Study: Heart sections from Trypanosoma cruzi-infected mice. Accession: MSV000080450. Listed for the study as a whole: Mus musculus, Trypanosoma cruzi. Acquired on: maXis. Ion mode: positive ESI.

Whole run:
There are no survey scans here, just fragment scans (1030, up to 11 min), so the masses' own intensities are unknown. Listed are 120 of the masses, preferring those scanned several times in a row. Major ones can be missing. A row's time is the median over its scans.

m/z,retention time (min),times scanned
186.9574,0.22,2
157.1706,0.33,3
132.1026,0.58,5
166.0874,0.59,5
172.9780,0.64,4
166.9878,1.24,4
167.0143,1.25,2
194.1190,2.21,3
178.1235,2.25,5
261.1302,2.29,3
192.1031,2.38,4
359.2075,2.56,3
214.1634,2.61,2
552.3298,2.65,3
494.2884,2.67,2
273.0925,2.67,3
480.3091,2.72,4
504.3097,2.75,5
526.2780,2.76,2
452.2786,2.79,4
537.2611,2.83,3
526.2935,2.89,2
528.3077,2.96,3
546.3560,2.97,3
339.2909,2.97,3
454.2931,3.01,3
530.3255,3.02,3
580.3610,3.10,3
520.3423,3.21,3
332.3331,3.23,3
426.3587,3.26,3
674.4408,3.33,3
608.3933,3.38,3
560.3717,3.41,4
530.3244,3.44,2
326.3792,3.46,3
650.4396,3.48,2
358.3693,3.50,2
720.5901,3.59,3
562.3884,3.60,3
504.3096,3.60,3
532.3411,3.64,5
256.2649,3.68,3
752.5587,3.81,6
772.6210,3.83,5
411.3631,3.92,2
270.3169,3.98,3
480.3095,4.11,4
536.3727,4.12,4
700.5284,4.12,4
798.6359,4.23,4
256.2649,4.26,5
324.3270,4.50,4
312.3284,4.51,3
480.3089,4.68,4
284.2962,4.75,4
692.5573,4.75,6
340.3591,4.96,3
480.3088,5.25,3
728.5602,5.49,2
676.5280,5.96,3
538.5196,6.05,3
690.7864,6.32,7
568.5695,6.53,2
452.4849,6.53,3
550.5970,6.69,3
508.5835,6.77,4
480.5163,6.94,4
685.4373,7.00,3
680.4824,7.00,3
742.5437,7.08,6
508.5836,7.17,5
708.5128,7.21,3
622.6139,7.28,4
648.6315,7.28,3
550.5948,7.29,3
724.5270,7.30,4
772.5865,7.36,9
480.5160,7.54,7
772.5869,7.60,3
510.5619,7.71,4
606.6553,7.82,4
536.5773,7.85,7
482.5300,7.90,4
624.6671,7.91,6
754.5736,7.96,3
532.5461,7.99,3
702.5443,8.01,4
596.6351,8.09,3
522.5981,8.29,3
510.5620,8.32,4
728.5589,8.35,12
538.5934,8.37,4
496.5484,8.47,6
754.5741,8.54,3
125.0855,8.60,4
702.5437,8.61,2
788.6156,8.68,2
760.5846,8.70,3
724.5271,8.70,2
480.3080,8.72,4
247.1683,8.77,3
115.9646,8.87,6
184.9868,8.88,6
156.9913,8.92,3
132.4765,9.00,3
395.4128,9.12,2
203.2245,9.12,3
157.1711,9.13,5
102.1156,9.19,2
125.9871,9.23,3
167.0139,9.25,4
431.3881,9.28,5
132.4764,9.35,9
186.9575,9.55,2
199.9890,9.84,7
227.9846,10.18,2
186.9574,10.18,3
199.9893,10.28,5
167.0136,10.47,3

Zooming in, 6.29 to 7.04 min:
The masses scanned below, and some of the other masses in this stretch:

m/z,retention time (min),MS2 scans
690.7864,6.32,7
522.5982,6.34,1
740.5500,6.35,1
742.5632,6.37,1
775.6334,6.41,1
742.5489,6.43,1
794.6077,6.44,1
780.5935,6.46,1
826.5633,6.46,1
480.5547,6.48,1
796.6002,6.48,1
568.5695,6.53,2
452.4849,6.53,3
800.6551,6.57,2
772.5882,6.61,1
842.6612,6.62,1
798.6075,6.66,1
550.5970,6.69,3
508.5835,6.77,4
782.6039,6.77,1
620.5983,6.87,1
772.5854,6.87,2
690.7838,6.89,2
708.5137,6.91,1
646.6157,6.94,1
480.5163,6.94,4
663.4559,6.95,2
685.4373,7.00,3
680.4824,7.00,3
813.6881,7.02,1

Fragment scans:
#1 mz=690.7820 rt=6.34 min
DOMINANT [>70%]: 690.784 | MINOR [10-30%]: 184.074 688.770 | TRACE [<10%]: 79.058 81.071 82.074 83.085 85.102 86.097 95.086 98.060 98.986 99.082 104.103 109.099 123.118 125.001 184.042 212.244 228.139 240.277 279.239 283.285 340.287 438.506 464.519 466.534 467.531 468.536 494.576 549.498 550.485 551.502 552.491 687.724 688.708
Low-mass fragments fit 123.118 C9H15+, 99.082 C6H11O+, 86.097 C5H12N+, 85.102 C6H13+, 83.085 C6H11+, 81.071 C6H9+.

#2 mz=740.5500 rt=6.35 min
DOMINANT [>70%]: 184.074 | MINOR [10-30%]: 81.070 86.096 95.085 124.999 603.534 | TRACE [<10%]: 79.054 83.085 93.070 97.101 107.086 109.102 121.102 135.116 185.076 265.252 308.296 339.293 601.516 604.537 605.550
Low-mass fragments fit 86.096 C5H12N+, 83.085 C6H11+, 81.070 C6H9+.

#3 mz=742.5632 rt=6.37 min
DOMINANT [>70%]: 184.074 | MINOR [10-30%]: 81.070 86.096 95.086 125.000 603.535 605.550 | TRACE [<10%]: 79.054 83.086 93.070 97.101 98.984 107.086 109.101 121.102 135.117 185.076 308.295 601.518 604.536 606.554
Low-mass fragments fit 95.086 C7H11+, 86.096 C5H12N+, 83.086 C6H11+.

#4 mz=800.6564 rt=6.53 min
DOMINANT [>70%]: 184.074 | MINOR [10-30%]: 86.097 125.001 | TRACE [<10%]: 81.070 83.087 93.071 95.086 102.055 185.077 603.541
Level 3: PC O-38:2 | C46H90NO7P | [M+H]+. Only the total of carbons and double bonds is known.
Assigned peaks: m/z 86.097 C5H12N+

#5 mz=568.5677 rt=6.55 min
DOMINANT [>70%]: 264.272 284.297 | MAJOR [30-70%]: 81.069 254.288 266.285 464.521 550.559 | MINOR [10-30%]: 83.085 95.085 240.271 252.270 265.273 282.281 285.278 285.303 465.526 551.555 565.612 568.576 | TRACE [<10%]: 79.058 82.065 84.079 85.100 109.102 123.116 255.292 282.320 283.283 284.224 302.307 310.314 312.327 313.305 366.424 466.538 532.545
Likely the lipid Cer 36:0;O2 (C36H73NO3, [M+H]+). Estimated probability 0.71.
Assigned peaks: m/z 81.069 C6H9+; m/z 82.065 C5H8N+; m/z 83.085 C6H11+; m/z 85.100 C6H13+; m/z 95.085 C7H11+; m/z 109.102 C8H13+; m/z 123.116 C9H15+; m/z 240.271 C16H34N+; m/z 252.270 C17H34N+; m/z 266.285 C18H36N+; m/z 282.281 C18H36NO+; m/z 284.297 C18H38NO+; m/z 285.278 C18H37O2+; m/z 302.307 C18H40NO2+; m/z 310.314 C20H40NO+; m/z 312.327 C20H42NO+; m/z 464.521 C32H66N+; m/z 466.538 C32H68N+; m/z 532.545 C36H70NO+ (loss of 2 H2O); m/z 550.559 C36H72NO2+ (loss of H2O)

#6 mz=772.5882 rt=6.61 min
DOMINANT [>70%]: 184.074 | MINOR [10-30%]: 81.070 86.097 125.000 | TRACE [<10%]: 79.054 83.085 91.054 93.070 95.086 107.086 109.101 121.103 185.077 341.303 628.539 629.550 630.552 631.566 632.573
Ion formula C43H83NO8P+; adduct and structure open. Estimated probability 0.99.
Assigned peaks: m/z 79.054 C6H7+; m/z 81.070 C6H9+; m/z 83.085 C6H11+; m/z 86.097 C5H12N+; m/z 93.070 C7H9+; m/z 95.086 C7H11+; m/z 109.101 C8H13+; m/z 629.550 C41H73O4+; m/z 631.566 C41H75O4+

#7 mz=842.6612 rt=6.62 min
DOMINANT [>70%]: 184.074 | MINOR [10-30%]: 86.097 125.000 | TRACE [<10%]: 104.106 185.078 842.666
Fragments are those of a phosphatidylcholine. Mass fits PC 40:2, C48H92NO8P, as [M+H]+. Sum composition; the individual chains are not resolved.
Assigned peaks: m/z 86.097 C5H12N+; m/z 842.666 precursor

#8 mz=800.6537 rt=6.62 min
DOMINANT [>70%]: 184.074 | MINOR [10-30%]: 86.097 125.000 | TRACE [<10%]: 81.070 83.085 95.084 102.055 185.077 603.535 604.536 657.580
[M+H]+ of PC O-38:2, C46H90NO7P (rule-based lipid annotation). Only the total of carbons and double bonds is known.
Assigned peaks: m/z 81.070 C6H9+; m/z 86.097 C5H12N+; m/z 603.535 C39H71O4+

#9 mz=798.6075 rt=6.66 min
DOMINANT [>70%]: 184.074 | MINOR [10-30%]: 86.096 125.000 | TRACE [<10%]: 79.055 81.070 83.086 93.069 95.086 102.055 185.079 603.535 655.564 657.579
Low-mass fragments fit 86.096 C5H12N+. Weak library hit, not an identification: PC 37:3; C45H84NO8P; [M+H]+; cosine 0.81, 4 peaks.

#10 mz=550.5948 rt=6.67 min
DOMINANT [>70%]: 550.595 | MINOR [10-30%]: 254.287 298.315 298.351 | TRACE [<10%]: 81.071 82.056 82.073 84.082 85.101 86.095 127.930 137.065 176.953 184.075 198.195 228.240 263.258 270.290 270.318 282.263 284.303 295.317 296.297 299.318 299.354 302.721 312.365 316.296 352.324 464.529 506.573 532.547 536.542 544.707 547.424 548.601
Best ion formula, uncertain: C37H76NO+. A better scan would help confirm this.

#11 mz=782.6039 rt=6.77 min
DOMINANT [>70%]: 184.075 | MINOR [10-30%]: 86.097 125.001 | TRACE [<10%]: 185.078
Best ion formula, uncertain: C45H85NO7P+. Estimated probability 0.85.
Assigned peaks: m/z 86.097 C5H12N+

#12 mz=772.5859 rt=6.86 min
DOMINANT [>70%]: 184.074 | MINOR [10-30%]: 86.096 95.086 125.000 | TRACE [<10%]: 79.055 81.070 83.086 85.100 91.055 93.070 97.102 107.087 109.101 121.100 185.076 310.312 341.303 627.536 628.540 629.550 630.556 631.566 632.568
Ion formula C43H83NO8P+; adduct and structure open. Estimated probability 0.99. Likely class: Glycerophospholipids.
Assigned peaks: m/z 81.070 C6H9+; m/z 83.086 C6H11+; m/z 86.096 C5H12N+; m/z 93.070 C7H9+; m/z 95.086 C7H11+; m/z 631.566 C41H75O4+

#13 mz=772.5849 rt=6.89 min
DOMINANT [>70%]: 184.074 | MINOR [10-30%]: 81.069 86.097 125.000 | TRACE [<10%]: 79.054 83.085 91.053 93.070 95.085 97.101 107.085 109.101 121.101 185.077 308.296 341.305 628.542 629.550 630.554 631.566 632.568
Ion formula C43H83NO8P+; adduct and structure open. Estimated probability 0.99. Likely class: Glycerophospholipids.
Assigned peaks: m/z 81.069 C6H9+; m/z 83.085 C6H11+; m/z 86.097 C5H12N+; m/z 93.070 C7H9+; m/z 95.085 C7H11+; m/z 629.550 C41H73O4+; m/z 631.566 C41H75O4+

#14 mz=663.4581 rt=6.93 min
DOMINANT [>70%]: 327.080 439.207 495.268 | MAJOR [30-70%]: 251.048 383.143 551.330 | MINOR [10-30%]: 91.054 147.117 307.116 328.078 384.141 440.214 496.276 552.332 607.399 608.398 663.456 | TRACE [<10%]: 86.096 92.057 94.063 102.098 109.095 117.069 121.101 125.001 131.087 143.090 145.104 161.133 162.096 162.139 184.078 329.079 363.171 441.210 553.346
Tentative: Tris(2,4-di-tert-butylphenyl)phosphate (C42H63O4P, [M+H]+), CC(C)(C)c1cc(C(C)(C)C)ccc1OP(=O)(Oc1ccc(C(C)(C)C)cc1C(C)(C)C)Oc1ccc(C(C)(C)C)cc1C(C)(C)C, or a close isomer.
Assigned peaks: m/z 383.143 C22H24O4P+; m/z 439.207 C26H32O4P+; m/z 495.268 C30H40O4P+; m/z 551.330 C34H48O4P+; m/z 663.456 precursor

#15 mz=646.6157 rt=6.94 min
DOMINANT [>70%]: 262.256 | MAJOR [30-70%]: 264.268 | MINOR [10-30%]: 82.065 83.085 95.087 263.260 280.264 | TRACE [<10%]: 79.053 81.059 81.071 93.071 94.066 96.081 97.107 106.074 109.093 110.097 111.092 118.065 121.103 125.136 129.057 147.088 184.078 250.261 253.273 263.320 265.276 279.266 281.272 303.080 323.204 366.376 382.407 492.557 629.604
Ion C42H80NO3+, likely [M+H]+ of C42H79NO3; structure open. Estimated probability 0.94.
Assigned peaks: m/z 79.053 C6H7+; m/z 81.071 C6H9+; m/z 82.065 C5H8N+; m/z 83.085 C6H11+; m/z 93.071 C7H9+; m/z 94.066 C6H8N+; m/z 95.087 C7H11+; m/z 121.103 C9H13+; m/z 262.256 C18H32N+; m/z 264.268 C18H34N+; m/z 280.264 C18H34NO+

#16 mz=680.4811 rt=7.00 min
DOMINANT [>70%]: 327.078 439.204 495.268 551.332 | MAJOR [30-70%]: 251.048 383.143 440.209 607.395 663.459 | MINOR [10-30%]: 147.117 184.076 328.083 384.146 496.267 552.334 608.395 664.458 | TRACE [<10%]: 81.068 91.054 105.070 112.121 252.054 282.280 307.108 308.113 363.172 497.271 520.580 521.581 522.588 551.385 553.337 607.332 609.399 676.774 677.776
Elutes with scan 14, and together they fit one molecule, C42H63O4P, as [M+H]+ there and [M+NH4]+ here. [M+NH4]+ of C42H63O4P, probably Tris(2,4-di-tert-butylphenyl)phosphate, CC(C)(C)c1ccc(OP(=O)(Oc2ccc(C(C)(C)C)cc2C(C)(C)C)Oc2ccc(C(C)(C)C)cc2C(C)(C)C)c(C(C)(C)C)c1. Estimated probability 0.83. Likely class: Organic phosphoric acids and derivatives.
Possible structures for C42H63O4P [M+NH4]+ (probability): Tris(2,4-di-tert-butylphenyl)phosphate, CC(C)(C)c1ccc(OP(=O)(Oc2ccc(C(C)(C)C)cc2C(C)(C)C)Oc2ccc(C(C)(C)C)cc2C(C)(C)C)c(C(C)(C)C)c1 0.83; something else 0.17
Assigned peaks: m/z 91.054 C7H7+; m/z 105.070 C8H9+; m/z 147.117 C11H15+; m/z 307.108 C16H20O4P+; m/z 327.078 C18H16O4P+; m/z 383.143 C22H24O4P+; m/z 439.204 C26H32O4P+; m/z 495.268 C30H40O4P+; m/z 551.332 C34H48O4P+; m/z 607.395 C38H56O4P+ (loss of C4H11N); m/z 663.459 C42H64O4P+ (loss of NH3)

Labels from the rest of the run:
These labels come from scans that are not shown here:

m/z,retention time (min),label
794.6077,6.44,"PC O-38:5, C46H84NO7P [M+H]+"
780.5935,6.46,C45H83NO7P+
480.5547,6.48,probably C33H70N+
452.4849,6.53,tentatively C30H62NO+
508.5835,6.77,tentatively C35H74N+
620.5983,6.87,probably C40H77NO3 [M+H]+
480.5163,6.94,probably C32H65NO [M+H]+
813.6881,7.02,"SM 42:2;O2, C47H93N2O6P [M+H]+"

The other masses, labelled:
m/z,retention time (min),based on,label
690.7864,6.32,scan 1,unknown
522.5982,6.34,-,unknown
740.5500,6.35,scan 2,unknown
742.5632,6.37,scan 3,unknown
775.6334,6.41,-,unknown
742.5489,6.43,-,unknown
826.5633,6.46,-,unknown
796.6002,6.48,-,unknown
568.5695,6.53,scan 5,"likely Cer 36:0;O2, C36H73NO3 [M+H]+"
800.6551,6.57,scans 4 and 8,"PC O-38:2, C46H90NO7P [M+H]+"
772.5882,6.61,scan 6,C43H83NO8P+
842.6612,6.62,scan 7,"PC 40:2, C48H92NO8P [M+H]+"
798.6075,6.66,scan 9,unknown
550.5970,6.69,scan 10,tentatively C37H76NO+
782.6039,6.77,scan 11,tentatively C45H85NO7P+
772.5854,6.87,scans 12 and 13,C43H83NO8P+
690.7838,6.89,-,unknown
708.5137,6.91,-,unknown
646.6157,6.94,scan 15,probably C42H79NO3 [M+H]+
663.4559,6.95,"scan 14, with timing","probably [M+H]+ of the molecule that gives 680.4824 (likely Tris(2,4-di-tert-butylphenyl)phosphate), usually a lab contaminant"
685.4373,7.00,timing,"probably [M+Na]+ of the molecule that gives 680.4824 (likely Tris(2,4-di-tert-butylphenyl)phosphate), usually a lab contaminant"
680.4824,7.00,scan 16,"likely Tris(2,4-di-tert-butylphenyl)phosphate, C42H63O4P [M+NH4]+, usually a lab contaminant"

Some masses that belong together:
- At 7.00 min, 3 masses probably come from one molecule, likely Tris(2,4-di-tert-butylphenyl)phosphate (C42H63O4P), usually a lab contaminant: 680.4824 [M+NH4]+, 663.4559 [M+H]+ and 685.4373 [M+Na]+.